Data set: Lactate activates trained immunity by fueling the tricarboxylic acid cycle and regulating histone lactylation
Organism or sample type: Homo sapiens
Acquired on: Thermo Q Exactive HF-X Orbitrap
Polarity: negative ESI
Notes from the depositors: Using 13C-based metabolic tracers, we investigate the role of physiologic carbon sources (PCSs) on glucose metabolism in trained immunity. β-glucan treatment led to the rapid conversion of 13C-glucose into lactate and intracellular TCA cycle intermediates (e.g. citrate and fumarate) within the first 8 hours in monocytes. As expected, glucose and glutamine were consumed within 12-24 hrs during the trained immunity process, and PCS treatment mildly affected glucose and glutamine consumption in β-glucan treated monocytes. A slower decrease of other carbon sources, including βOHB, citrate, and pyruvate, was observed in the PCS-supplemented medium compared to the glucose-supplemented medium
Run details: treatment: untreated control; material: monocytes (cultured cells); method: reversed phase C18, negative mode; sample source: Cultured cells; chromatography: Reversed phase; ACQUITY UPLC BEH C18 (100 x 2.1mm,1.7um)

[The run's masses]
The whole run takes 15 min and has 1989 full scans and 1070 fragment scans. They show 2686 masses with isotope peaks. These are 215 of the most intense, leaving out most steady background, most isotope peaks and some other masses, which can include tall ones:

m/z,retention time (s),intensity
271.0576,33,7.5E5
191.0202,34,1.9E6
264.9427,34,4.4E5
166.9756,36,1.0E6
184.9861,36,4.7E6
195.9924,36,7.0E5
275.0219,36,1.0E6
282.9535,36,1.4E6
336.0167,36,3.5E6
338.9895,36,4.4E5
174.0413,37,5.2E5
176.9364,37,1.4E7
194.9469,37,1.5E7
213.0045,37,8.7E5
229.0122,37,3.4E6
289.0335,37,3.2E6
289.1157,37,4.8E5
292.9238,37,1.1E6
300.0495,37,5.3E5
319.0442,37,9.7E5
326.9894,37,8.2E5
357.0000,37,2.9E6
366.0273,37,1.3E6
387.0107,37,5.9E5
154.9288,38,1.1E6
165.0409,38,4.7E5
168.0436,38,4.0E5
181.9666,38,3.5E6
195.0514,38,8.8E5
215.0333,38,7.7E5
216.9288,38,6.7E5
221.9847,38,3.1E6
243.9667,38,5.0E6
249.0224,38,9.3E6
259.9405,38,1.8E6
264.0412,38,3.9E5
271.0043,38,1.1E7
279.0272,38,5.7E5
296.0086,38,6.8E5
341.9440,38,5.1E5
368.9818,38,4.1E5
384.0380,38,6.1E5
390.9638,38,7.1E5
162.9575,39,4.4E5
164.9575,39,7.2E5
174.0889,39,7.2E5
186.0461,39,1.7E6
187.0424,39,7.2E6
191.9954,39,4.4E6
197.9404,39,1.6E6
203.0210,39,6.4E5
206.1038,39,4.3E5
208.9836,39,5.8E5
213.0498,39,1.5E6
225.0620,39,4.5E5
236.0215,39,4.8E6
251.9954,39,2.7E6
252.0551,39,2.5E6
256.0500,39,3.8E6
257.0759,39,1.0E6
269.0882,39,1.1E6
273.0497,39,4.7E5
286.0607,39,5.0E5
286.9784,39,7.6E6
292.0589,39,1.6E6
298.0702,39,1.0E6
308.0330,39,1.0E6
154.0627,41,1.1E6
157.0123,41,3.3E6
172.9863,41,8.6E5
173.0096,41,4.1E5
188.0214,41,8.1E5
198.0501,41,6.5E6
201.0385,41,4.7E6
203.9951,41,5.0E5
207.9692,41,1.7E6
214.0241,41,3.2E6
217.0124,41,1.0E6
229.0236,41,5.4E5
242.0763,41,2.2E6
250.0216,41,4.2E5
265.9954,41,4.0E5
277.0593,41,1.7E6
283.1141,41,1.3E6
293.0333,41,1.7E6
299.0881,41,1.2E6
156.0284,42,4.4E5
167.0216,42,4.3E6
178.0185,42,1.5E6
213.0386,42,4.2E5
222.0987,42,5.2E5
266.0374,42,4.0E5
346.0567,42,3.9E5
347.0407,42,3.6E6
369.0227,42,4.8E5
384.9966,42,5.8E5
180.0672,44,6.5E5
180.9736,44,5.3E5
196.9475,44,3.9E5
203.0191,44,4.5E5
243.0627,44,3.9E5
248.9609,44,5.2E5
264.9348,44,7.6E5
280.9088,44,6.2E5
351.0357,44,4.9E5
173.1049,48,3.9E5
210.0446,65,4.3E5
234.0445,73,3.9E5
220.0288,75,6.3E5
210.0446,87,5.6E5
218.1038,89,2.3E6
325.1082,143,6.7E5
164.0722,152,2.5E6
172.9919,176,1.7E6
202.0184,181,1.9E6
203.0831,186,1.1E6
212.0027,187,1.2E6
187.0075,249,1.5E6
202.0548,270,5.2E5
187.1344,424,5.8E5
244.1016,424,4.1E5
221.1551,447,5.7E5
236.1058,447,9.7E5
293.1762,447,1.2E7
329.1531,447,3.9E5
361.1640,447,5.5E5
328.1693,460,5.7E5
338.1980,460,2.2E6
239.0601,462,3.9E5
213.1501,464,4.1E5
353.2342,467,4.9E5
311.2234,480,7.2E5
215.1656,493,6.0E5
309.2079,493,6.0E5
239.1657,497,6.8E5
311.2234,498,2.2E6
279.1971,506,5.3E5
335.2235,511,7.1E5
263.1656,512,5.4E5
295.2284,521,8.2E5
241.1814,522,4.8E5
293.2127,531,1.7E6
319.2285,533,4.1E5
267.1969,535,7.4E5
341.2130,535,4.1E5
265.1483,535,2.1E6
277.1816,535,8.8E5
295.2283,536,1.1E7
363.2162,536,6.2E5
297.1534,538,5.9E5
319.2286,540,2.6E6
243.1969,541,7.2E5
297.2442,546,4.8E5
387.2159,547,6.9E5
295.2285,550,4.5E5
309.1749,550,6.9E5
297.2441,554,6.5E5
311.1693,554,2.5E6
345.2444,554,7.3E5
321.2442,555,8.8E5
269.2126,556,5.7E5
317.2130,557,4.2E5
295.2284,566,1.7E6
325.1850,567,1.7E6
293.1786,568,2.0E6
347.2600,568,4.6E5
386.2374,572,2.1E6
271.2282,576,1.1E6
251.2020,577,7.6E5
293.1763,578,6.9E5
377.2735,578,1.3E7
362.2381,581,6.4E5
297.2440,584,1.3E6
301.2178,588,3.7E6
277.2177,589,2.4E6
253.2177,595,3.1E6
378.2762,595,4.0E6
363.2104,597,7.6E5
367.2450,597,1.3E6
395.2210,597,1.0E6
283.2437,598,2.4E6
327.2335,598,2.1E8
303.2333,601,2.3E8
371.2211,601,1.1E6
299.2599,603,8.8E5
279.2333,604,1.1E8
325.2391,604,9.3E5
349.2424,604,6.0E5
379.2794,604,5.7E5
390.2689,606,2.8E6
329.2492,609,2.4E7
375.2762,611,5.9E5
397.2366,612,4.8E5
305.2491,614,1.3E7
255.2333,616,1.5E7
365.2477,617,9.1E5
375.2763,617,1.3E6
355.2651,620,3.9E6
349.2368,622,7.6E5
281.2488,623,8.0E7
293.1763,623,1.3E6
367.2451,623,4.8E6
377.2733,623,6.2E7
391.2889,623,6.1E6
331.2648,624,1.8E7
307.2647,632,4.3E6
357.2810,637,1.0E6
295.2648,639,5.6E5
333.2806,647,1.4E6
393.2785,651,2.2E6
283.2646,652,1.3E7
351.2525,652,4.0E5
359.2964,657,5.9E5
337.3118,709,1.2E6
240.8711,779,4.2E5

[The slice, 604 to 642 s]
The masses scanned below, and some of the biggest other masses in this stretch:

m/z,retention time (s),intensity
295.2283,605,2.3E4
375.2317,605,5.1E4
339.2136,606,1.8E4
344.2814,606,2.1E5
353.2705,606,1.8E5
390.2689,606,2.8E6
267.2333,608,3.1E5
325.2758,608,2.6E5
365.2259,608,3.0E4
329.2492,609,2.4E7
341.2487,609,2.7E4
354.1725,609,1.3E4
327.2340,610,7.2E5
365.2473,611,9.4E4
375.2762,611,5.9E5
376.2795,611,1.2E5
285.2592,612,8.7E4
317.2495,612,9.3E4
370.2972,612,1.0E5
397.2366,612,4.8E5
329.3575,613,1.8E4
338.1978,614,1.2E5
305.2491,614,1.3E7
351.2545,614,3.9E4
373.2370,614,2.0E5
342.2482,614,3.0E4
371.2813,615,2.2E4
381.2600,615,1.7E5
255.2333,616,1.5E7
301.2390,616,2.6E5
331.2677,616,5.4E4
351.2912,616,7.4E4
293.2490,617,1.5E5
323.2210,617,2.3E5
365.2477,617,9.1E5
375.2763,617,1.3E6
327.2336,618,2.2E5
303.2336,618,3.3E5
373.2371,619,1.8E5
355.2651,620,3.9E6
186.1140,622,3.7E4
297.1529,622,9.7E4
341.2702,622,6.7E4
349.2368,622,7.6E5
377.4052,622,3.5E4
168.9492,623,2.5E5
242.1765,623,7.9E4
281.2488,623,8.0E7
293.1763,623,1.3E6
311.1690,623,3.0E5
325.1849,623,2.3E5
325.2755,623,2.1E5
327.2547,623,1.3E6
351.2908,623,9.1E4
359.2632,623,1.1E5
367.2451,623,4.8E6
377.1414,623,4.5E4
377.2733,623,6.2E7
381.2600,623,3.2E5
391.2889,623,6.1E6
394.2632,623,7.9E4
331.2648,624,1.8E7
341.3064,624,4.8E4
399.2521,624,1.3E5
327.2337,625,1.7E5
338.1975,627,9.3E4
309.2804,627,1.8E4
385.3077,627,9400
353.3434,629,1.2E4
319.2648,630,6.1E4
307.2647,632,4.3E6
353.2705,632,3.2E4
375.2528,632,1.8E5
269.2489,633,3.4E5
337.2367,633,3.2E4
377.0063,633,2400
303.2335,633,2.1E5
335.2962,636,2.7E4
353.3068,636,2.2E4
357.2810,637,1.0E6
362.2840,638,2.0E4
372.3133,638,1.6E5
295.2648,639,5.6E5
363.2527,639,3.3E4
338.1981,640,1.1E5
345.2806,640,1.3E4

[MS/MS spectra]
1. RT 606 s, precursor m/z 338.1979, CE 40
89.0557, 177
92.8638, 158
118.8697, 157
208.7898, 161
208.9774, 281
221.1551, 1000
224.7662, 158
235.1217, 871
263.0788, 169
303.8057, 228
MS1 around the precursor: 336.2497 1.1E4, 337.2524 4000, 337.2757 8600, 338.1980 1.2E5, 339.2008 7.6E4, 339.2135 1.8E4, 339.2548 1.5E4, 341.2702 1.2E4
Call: Unassigned.

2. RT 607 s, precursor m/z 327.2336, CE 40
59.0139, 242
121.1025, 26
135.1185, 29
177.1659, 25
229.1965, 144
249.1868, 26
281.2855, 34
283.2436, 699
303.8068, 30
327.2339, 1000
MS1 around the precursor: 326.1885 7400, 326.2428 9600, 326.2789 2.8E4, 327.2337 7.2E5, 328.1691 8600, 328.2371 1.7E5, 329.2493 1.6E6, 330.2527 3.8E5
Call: Lipid FA 22:6 (C22H32O2, [M-H]-); chains and positions are not fixed. Estimated probability 0.92.
Peak formulas, by exact mass: 59.0139 C2H3O2-; 135.1185 C10H15-; 229.1965 C17H25-; 283.2436 C21H31-; 327.2339 C22H31O2- (precursor)

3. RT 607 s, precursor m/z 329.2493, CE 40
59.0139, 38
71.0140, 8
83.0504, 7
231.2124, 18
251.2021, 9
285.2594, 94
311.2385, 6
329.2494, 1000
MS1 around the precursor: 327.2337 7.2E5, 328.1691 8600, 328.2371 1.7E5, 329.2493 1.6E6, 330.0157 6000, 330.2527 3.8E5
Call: Ion formula C22H33O2-; adduct and structure open. Estimated probability 1.00. Likely class: Fatty Acyls.
Peak formulas, by exact mass: 59.0139 C2H3O2-; 71.0140 C3H3O2-; 83.0504 C5H7O-; 231.2124 C17H27-; 251.2021 C16H27O2-; 285.2594 C21H33-; 311.2385 C22H31O-; 329.2494 C22H33O2- (precursor)

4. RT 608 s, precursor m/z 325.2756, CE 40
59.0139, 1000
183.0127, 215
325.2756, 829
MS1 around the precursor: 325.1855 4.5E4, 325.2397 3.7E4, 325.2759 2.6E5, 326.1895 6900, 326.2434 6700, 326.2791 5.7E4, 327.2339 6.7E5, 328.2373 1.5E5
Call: Ion C20H37O3-, likely [M-H]- of C20H38O3; structure open. Estimated probability 0.82.
Peak formulas, by exact mass: 59.0139 C2H3O2-; 325.2756 C20H37O3- (precursor)

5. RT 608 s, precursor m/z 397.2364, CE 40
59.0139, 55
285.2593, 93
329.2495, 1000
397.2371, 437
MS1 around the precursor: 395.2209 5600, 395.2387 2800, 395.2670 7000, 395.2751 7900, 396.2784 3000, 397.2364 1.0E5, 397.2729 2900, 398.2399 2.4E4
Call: Probably FA 22:5, C22H34O2, as [M-H+HCOONa]-. This ion alone may not settle the call. Estimated probability 0.83.
Peak formulas, by exact mass: 59.0139 C2H3O2-; 285.2593 C21H33-; 329.2495 C22H33O2-; 397.2371 C23H34NaO4- (precursor)

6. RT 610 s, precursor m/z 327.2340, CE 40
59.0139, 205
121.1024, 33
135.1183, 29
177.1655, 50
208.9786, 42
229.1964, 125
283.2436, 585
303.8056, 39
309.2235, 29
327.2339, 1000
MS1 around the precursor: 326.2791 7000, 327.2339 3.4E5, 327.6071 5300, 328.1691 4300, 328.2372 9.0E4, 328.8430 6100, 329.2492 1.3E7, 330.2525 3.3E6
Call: Lipid FA 22:6 (C22H32O2, [M-H]-); chains and positions are not fixed. Estimated probability 0.93.
Peak formulas, by exact mass: 59.0139 C2H3O2-; 121.1024 C9H13-; 135.1183 C10H15-; 177.1655 C13H21-; 229.1964 C17H25-; 283.2436 C21H31-; 309.2235 C22H29O-; 327.2339 C22H31O2- (precursor)

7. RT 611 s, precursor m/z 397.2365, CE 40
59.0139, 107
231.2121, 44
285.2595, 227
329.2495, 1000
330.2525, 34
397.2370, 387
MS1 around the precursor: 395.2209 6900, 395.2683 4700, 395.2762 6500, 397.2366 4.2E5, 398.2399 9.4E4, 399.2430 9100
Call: Probably FA 22:5, C22H34O2, as [M-H+HCOONa]-. This ion alone may not settle the call. Estimated probability 0.82.
Peak formulas, by exact mass: 59.0139 C2H3O2-; 231.2121 C17H27-; 285.2595 C21H33-; 329.2495 C22H33O2-; 397.2370 C23H34NaO4- (precursor)

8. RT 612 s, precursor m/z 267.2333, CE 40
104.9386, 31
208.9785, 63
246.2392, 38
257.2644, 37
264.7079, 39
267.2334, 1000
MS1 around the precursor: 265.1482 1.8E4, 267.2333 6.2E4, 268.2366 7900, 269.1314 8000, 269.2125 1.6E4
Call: Ion formula probably C17H31O2-.

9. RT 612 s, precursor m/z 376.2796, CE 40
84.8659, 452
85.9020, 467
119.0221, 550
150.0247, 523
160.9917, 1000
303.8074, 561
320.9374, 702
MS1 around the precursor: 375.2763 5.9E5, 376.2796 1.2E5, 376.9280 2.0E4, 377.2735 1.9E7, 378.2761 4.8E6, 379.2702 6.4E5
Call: Ion formula probably C20H39O6-. The selected precursor is its M+1 isotope peak.

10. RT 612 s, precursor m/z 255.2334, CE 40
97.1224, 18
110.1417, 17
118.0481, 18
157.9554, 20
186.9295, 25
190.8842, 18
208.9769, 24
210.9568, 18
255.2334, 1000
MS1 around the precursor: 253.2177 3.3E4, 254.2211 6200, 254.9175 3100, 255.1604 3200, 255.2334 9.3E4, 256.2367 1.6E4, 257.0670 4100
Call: Ion formula probably C16H31O2-.

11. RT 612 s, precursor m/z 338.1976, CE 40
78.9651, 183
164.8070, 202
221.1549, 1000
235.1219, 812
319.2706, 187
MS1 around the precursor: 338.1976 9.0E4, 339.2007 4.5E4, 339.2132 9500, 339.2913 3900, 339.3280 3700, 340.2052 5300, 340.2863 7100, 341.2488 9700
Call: No confident match or formula.

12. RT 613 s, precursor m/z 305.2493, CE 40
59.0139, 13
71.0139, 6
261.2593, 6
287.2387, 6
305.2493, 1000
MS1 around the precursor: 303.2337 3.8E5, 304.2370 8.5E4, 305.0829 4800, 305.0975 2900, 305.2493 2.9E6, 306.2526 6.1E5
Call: Lipid FA 20:3 (C20H34O2, [M-H]-); chains and positions are not fixed. Estimated probability 0.90.
Peak formulas, by exact mass: 59.0139 C2H3O2-; 71.0139 C3H3O2-; 261.2593 C19H33-; 287.2387 C20H31O-; 305.2493 C20H33O2- (precursor)

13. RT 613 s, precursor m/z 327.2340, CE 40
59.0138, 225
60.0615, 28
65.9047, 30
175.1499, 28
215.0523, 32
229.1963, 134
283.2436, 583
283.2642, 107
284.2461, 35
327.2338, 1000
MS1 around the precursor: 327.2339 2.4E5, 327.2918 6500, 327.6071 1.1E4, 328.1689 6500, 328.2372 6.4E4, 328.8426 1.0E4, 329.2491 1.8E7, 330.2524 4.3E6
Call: Lipid FA 22:6 (C22H32O2, [M-H]-); chains and positions are not fixed. Estimated probability 0.93.
Peak formulas, by exact mass: 59.0138 C2H3O2-; 175.1499 C13H19-; 229.1963 C17H25-; 283.2436 C21H31-; 327.2338 C22H31O2- (precursor)

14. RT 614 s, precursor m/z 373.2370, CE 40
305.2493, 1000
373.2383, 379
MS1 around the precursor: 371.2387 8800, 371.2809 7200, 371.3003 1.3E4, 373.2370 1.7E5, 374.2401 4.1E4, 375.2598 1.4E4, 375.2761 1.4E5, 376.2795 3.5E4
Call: Comes out with scan 12, and the two masses fit one molecule, C20H34O2, as [M-H]- there and [M-H+HCOONa]- here. The ion is then C21H34NaO4-.
Peak formulas, by exact mass: 305.2493 C20H33O2-; 373.2383 C21H34NaO4- (precursor)

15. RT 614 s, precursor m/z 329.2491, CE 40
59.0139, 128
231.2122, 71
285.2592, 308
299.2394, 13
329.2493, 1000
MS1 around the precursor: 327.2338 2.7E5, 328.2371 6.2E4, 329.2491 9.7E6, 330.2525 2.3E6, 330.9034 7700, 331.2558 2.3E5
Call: Ion formula C22H33O2-; adduct and structure open. Estimated probability 1.00. Likely class: Fatty Acyls.
Peak formulas, by exact mass: 59.0139 C2H3O2-; 231.2122 C17H27-; 285.2592 C21H33-; 299.2394 C21H31O-; 329.2493 C22H33O2- (precursor)

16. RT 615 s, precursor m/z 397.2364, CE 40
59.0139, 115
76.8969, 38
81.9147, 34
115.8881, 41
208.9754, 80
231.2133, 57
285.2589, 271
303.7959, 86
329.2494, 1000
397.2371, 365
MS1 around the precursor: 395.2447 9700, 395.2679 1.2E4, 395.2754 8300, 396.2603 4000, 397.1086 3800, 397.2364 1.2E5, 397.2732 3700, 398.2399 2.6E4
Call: Probably FA 22:5, C22H34O2, as [M-H+HCOONa]-. This ion alone may not settle the call. Estimated probability 0.84.
Peak formulas, by exact mass: 59.0139 C2H3O2-; 231.2133 C17H27-; 285.2589 C21H33-; 329.2494 C22H33O2-; 397.2371 C23H34NaO4- (precursor)

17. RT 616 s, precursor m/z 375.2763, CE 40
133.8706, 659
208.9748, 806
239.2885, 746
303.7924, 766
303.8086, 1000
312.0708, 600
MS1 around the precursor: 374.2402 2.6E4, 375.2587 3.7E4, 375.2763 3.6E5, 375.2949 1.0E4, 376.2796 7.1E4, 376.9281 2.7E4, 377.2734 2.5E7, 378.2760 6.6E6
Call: Ion formula probably C20H39O6-. A better scan would help confirm this. Some main peaks are unassigned, so the spectrum may be mixed.

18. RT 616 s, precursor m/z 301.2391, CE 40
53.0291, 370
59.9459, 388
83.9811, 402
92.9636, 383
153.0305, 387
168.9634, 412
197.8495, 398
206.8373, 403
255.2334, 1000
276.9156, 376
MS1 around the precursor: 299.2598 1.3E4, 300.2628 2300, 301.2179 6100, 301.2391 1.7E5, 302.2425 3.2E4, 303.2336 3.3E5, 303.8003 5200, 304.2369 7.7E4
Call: Ion formula C17H33O4-; adduct and structure open. Some main peaks are unassigned, so the spectrum may be mixed.

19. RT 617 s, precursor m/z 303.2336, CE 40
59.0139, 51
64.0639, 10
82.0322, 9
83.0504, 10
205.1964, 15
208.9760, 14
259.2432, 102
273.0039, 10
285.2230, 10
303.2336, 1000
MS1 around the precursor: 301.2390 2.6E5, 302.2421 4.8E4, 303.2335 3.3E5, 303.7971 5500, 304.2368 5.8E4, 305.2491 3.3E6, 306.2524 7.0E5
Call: Ion C20H31O2-, likely [M-H]- of C20H32O2; structure open. Estimated probability 0.95. Likely class: Fatty Acyls.
Peak formulas, by exact mass: 59.0139 C2H3O2-; 83.0504 C5H7O-; 205.1964 C15H25-; 259.2432 C19H31-; 285.2230 C20H29O-; 303.2336 C20H31O2- (precursor)

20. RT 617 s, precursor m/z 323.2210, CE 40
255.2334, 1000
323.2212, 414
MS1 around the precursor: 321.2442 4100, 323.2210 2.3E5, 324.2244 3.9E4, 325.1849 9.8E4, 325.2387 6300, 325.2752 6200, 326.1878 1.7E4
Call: Ion formula C17H32NaO4-; adduct and structure open. Estimated probability 0.98. Likely class: Fatty Acyls. This ion alone may not settle the call.
Peak formulas, by exact mass: 255.2334 C16H31O2-; 323.2212 C17H32NaO4- (precursor)

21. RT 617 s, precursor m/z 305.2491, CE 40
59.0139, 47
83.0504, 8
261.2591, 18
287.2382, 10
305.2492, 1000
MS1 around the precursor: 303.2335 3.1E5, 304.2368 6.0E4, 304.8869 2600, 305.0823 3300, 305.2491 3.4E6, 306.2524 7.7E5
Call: Ion C20H33O2-, likely [M-H]- of C20H34O2; structure open. Estimated probability 0.99. Likely class: Fatty Acyls.
Peak formulas, by exact mass: 59.0139 C2H3O2-; 83.0504 C5H7O-; 261.2591 C19H33-; 287.2382 C20H31O-; 305.2492 C20H33O2- (precursor)

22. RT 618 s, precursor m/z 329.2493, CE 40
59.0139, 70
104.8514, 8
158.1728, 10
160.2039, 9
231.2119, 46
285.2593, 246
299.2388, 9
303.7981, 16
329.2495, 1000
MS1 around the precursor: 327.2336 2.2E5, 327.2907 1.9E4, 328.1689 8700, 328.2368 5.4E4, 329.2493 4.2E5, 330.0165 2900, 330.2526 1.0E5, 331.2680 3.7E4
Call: Ion formula C22H33O2-; adduct and structure open. Estimated probability 1.00. Likely class: Fatty Acyls.
Peak formulas, by exact mass: 59.0139 C2H3O2-; 231.2119 C17H27-; 285.2593 C21H33-; 329.2495 C22H33O2- (precursor)

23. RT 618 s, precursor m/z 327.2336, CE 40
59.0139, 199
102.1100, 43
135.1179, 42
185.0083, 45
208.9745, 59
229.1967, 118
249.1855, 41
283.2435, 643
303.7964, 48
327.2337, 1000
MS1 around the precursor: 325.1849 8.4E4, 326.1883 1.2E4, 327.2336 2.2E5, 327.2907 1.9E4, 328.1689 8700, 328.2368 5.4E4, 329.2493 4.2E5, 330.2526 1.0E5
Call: Lipid FA 22:6 (C22H32O2, [M-H]-); chains and positions are not fixed. Estimated probability 0.93.
Peak formulas, by exact mass: 59.0139 C2H3O2-; 135.1179 C10H15-; 229.1967 C17H25-; 283.2435 C21H31-; 327.2337 C22H31O2- (precursor)

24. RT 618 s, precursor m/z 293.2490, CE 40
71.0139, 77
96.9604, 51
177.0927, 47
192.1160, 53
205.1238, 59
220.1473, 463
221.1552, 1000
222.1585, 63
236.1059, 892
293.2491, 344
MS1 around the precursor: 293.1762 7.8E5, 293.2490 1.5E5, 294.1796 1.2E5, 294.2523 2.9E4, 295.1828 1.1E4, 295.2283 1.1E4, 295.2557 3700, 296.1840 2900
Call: Ion formula probably C19H33O2-. The spectrum may be mixed.

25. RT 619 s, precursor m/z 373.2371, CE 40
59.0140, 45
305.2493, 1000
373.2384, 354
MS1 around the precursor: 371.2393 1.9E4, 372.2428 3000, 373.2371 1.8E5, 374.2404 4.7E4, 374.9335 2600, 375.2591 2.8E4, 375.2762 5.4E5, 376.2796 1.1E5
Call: Ion formula C21H34NaO4-; adduct and structure open. Estimated probability 0.98. Likely class: Fatty Acyls. This ion alone may not settle the call.
Peak formulas, by exact mass: 59.0140 C2H3O2-; 305.2493 C20H33O2-; 373.2384 C21H34NaO4- (precursor)

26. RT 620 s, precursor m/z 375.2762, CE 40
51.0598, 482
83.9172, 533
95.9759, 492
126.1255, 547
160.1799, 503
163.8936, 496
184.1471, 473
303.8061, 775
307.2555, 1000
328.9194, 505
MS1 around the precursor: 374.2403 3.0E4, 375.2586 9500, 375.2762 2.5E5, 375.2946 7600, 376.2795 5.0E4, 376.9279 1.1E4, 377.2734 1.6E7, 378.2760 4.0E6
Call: Ion formula probably C20H39O6-. A better scan would help confirm this. Some main peaks are unassigned, so the spectrum may be mixed.

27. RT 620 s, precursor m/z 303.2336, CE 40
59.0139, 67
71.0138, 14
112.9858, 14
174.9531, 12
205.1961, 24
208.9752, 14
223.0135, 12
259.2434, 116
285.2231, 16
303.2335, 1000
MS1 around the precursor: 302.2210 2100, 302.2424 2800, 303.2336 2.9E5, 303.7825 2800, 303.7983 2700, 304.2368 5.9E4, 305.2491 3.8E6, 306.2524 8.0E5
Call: Ion C20H31O2-, likely [M-H]- of C20H32O2; structure open. Estimated probability 0.94. Likely class: Fatty Acyls.
Peak formulas, by exact mass: 59.0139 C2H3O2-; 71.0138 C3H3O2-; 205.1961 C15H25-; 259.2434 C19H31-; 285.2231 C20H29O-; 303.2335 C20H31O2- (precursor)

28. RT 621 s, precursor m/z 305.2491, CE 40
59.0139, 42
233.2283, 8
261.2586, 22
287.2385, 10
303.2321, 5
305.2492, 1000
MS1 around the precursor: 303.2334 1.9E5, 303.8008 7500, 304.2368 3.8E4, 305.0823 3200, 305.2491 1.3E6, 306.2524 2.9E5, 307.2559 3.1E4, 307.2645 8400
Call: Ion C20H33O2-, likely [M-H]- of C20H34O2; structure open. Estimated probability 0.98. Likely class: Fatty Acyls.
Peak formulas, by exact mass: 59.0139 C2H3O2-; 233.2283 C17H29-; 261.2586 C19H33-; 287.2385 C20H31O-; 305.2492 C20H33O2- (precursor)

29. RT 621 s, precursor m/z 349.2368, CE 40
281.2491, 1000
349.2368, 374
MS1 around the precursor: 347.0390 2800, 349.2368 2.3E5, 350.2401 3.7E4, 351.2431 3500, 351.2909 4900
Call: Ion formula C19H34NaO4-; adduct and structure open. This ion alone may not settle the call. Estimated probability 0.98.
Peak formulas, by exact mass: 281.2491 C18H33O2-; 349.2368 C19H34NaO4- (precursor)

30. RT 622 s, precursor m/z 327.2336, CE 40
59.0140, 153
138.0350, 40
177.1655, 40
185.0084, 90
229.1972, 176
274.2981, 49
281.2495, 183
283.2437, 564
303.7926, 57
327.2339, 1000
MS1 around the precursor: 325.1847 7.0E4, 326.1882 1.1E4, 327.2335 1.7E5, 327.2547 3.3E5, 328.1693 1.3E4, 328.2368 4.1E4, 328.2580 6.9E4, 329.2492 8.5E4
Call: Ion formula C22H31O2-; adduct and structure open. Estimated probability 0.99. Likely class: Fatty Acyls.
Peak formulas, by exact mass: 59.0140 C2H3O2-; 177.1655 C13H21-; 229.1972 C17H25-; 283.2437 C21H31-; 327.2339 C22H31O2- (precursor)

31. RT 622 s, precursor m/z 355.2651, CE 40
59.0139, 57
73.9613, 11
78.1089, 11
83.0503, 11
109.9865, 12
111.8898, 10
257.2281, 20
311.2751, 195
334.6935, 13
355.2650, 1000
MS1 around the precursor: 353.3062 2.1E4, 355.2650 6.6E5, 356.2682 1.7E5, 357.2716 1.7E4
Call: A weak lead: FA 24:6, C24H36O2, [M-H]-. Estimated probability 0.61.
Peak formulas, by exact mass: 59.0139 C2H3O2-; 83.0503 C5H7O-; 257.2281 C19H29-; 311.2751 C23H35-; 355.2650 C24H35O2- (precursor)

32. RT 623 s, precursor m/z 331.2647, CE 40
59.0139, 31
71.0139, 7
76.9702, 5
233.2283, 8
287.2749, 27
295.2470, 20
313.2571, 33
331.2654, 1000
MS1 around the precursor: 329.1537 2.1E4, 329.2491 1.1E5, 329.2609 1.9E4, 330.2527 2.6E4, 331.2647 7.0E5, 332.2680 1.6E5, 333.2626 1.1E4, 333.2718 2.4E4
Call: Ion formula probably C22H35O2-. Estimated probability 0.75.
Peak formulas, by exact mass: 59.0139 C2H3O2-; 71.0139 C3H3O2-; 233.2283 C17H29-; 287.2749 C21H35-; 331.2654 C22H35O2- (precursor)

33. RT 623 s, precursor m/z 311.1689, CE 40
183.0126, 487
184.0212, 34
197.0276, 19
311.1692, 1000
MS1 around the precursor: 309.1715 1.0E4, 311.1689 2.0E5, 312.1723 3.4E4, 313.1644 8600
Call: Ion C17H27O3S-, likely [M-H]- of C17H28O3S; structure open. Estimated probability 0.99. Likely class: Benzene and substituted derivatives.
Peak formulas, by exact mass: 183.0126 C8H7O3S-; 311.1692 C17H27O3S- (precursor)
Chance of each structure for C17H28O3S [M-H]-: 4-undecan-3-ylbenzenesulfonic acid, CCCCCCCCC(CC)c1ccc(S(=O)(=O)O)cc1: 13%; 4-undecan-6-ylbenzenesulfonic acid, CCCCCC(CCCCC)c1ccc(S(=O)(=O)O)cc1: 11%; C11-LAS, CCCCCCC(CCCC)c1ccc(S(=O)(=O)O)cc1: 7%; 4-undecan-2-ylbenzenesulfonic acid, CCCCCCCCCC(C)c1ccc(S(=O)(=O)O)cc1: 7%; something else: 62%

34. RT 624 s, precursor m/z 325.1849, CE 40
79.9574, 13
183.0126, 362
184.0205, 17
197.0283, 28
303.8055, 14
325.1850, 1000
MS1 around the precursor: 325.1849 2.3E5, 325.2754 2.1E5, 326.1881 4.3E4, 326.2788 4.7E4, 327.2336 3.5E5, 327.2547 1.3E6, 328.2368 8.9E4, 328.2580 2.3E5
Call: Tentatively 4-dodecan-6-ylbenzenesulfonic acid, CCCCCCC(CCCCC)c1ccc(S(=O)(=O)O)cc1 or a related isomer (C18H30O3S, [M-H]-). Estimated probability 0.52. Likely class: Benzene and substituted derivatives.
Peak formulas, by exact mass: 183.0126 C8H7O3S-; 197.0283 C9H9O3S-; 325.1850 C18H29O3S- (precursor)

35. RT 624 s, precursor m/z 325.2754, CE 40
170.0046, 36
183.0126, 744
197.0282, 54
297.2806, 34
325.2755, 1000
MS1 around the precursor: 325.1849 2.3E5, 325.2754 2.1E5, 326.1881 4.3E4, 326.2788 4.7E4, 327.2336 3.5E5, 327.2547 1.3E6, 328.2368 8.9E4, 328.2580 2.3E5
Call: Ion formula probably C20H37O3-. The spectrum may be mixed.

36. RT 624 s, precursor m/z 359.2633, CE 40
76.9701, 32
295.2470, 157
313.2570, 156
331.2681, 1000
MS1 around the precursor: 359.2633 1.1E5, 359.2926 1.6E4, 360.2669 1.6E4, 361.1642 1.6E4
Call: Precursor loses CO to 331.2681, CH2O2 to 313.2570, CH2O2 + H2O to 295.2470. Candidate ion formulas, none certain: C20H39O3S-, score 0.88. Assuming C20H39O3S-: assigned ions: 331.2681 C19H39O2S-, 313.2570 C19H37OS-, 295.2470 C19H35S-.

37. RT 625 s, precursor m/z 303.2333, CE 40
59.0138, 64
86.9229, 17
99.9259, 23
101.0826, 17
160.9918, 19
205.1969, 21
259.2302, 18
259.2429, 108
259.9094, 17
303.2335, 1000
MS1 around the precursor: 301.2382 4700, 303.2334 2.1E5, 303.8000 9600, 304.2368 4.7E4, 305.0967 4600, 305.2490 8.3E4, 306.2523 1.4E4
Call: Ion C20H31O2-, likely [M-H]- of C20H32O2; structure open. Estimated probability 0.87. Likely class: Fatty Acyls.
Peak formulas, by exact mass: 59.0138 C2H3O2-; 205.1969 C15H25-; 259.2429 C19H31-; 303.2335 C20H31O2- (precursor)

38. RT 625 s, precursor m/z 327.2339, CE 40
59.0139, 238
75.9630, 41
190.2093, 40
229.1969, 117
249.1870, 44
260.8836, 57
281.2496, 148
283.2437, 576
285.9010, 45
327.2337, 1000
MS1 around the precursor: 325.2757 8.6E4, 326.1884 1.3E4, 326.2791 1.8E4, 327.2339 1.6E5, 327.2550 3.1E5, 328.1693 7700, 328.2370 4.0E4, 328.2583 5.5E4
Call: Ion C22H31O2-, likely [M-H]- of C22H32O2; structure open. Estimated probability 0.95. Likely class: Fatty Acyls. The spectrum may be mixed.
Peak formulas, by exact mass: 59.0139 C2H3O2-; 229.1969 C17H25-; 249.1870 C16H25O2-; 283.2437 C21H31-; 327.2337 C22H31O2- (precursor)

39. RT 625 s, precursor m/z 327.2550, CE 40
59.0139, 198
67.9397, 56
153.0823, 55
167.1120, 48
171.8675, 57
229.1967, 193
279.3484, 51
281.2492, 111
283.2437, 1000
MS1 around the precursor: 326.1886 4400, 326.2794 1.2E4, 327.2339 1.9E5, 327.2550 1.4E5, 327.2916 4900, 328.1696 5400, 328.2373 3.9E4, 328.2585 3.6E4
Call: Ion formula probably C19H35O4-. This spectrum alone may not be enough to confirm it. The spectrum may be mixed.

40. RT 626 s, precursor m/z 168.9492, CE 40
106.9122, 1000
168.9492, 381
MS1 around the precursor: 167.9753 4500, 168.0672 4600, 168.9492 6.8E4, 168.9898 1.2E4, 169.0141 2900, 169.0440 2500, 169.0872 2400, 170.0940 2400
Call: Reads as inorganic or metal-containing ion. Estimated probability 0.65.

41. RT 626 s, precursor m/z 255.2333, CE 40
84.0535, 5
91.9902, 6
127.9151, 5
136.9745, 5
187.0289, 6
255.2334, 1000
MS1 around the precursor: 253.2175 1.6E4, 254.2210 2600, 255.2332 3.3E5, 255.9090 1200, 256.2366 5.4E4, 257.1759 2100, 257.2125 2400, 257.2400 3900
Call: Ion formula probably C16H31O2-.

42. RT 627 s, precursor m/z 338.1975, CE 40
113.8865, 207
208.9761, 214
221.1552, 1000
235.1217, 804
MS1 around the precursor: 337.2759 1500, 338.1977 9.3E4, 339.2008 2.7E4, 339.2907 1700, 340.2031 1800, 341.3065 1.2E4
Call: Ion formula probably C18H28NO5-. A better scan would help confirm this. Estimated probability 0.72.
Peak formulas, by exact mass: 221.1552 C14H21O2-; 235.1217 C13H17NO3-•

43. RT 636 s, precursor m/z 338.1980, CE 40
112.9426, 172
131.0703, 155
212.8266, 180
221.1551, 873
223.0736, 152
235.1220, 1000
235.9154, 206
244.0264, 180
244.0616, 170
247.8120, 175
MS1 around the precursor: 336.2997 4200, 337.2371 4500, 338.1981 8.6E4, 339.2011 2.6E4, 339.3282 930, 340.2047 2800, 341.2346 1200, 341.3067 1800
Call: Ion formula probably C18H28NO5-. Estimated probability 0.75.
Peak formulas, by exact mass: 221.1551 C14H21O2-; 235.1220 C13H17NO3-•

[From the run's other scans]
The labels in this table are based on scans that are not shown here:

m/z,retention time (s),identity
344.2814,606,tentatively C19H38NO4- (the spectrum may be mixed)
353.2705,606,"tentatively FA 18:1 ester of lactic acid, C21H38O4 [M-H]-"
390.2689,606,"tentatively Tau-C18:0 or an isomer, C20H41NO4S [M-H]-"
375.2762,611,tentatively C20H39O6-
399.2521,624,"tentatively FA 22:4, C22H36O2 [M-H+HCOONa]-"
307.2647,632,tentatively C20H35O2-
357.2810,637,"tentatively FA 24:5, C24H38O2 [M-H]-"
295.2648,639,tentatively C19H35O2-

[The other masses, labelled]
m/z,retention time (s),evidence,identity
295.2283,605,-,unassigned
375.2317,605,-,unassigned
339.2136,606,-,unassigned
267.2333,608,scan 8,tentatively C17H31O2-
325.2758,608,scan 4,probably C20H38O3 [M-H]-
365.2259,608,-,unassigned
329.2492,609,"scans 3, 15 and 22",C22H33O2-
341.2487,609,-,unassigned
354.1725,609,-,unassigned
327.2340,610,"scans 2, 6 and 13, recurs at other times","FA 22:6, C22H32O2 [M-H]- (perhaps background, or a peak's tail)"
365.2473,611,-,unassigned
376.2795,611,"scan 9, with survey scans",probably an isotope peak of 375.2762
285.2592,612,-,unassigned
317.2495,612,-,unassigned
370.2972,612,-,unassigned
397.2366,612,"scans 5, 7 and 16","likely FA 22:5, C22H34O2 [M-H+HCOONa]-"
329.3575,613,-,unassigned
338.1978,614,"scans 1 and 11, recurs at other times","unassigned (perhaps background, or a peak's tail)"
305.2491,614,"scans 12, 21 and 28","FA 20:3, C20H34O2 [M-H]-"
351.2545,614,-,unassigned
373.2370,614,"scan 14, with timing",probably [M-H+HCOONa]- of the molecule that gives 305.2491 (FA 20:3)
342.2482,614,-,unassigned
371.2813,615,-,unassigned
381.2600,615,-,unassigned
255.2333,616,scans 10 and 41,tentatively C16H31O2-
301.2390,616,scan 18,probably C17H33O4- (the spectrum may be mixed)
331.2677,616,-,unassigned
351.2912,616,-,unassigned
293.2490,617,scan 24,tentatively C19H33O2- (the spectrum may be mixed)
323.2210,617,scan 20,probably C17H32NaO4-
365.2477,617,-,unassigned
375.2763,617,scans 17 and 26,tentatively C20H39O6- (the spectrum may be mixed)
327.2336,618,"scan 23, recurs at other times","FA 22:6, C22H32O2 [M-H]- (perhaps background, or a peak's tail)"
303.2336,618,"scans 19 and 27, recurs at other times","probably C20H32O2 [M-H]- (perhaps background, or a peak's tail)"
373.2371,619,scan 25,probably C21H34NaO4-
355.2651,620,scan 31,"tentatively FA 24:6, C24H36O2 [M-H]-"
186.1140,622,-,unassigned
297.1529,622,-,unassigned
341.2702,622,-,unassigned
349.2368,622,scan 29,probably C19H34NaO4-
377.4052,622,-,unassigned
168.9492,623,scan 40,probably an inorganic or metal-containing ion
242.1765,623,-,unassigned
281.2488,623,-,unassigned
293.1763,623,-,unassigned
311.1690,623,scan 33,probably C17H28O3S [M-H]-
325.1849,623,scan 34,"tentatively 4-dodecan-6-ylbenzenesulfonic acid or an isomer, C18H30O3S [M-H]-, usually a lab contaminant"
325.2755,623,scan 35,tentatively C20H37O3- (the spectrum may be mixed)
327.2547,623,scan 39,tentatively C19H35O4- (the spectrum may be mixed)
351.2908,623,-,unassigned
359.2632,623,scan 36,unassigned
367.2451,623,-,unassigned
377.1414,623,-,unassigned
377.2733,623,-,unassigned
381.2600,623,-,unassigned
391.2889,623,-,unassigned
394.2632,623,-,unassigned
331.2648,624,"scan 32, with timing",probably [M-H]- of the molecule that gives 399.2521 (tentatively FA 22:4)
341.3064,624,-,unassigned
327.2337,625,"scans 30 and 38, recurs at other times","probably C22H32O2 [M-H]- (the spectrum may be mixed) (perhaps background, or a peak's tail)"
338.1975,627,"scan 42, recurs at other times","tentatively C18H28NO5- (perhaps background, or a peak's tail)"
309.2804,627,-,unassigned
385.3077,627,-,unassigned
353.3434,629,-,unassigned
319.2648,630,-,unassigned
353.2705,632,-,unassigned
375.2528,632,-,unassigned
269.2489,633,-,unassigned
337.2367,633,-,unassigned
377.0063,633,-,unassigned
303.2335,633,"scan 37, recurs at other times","probably C20H32O2 [M-H]- (perhaps background, or a peak's tail)"
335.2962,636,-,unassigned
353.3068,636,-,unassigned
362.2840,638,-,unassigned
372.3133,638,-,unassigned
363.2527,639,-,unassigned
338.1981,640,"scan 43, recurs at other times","tentatively C18H28NO5- (perhaps background, or a peak's tail)"
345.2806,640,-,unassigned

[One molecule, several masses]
- At 614 s, 2 masses probably come from one molecule, FA 20:3 (C20H34O2): 305.2491 [M-H]- and 373.2370 [M-H+HCOONa]-.
- At 624 s, 2 masses probably come from one molecule, tentatively FA 22:4 (C22H36O2): 399.2521 [M-H+HCOONa]- and 331.2648 [M-H]-.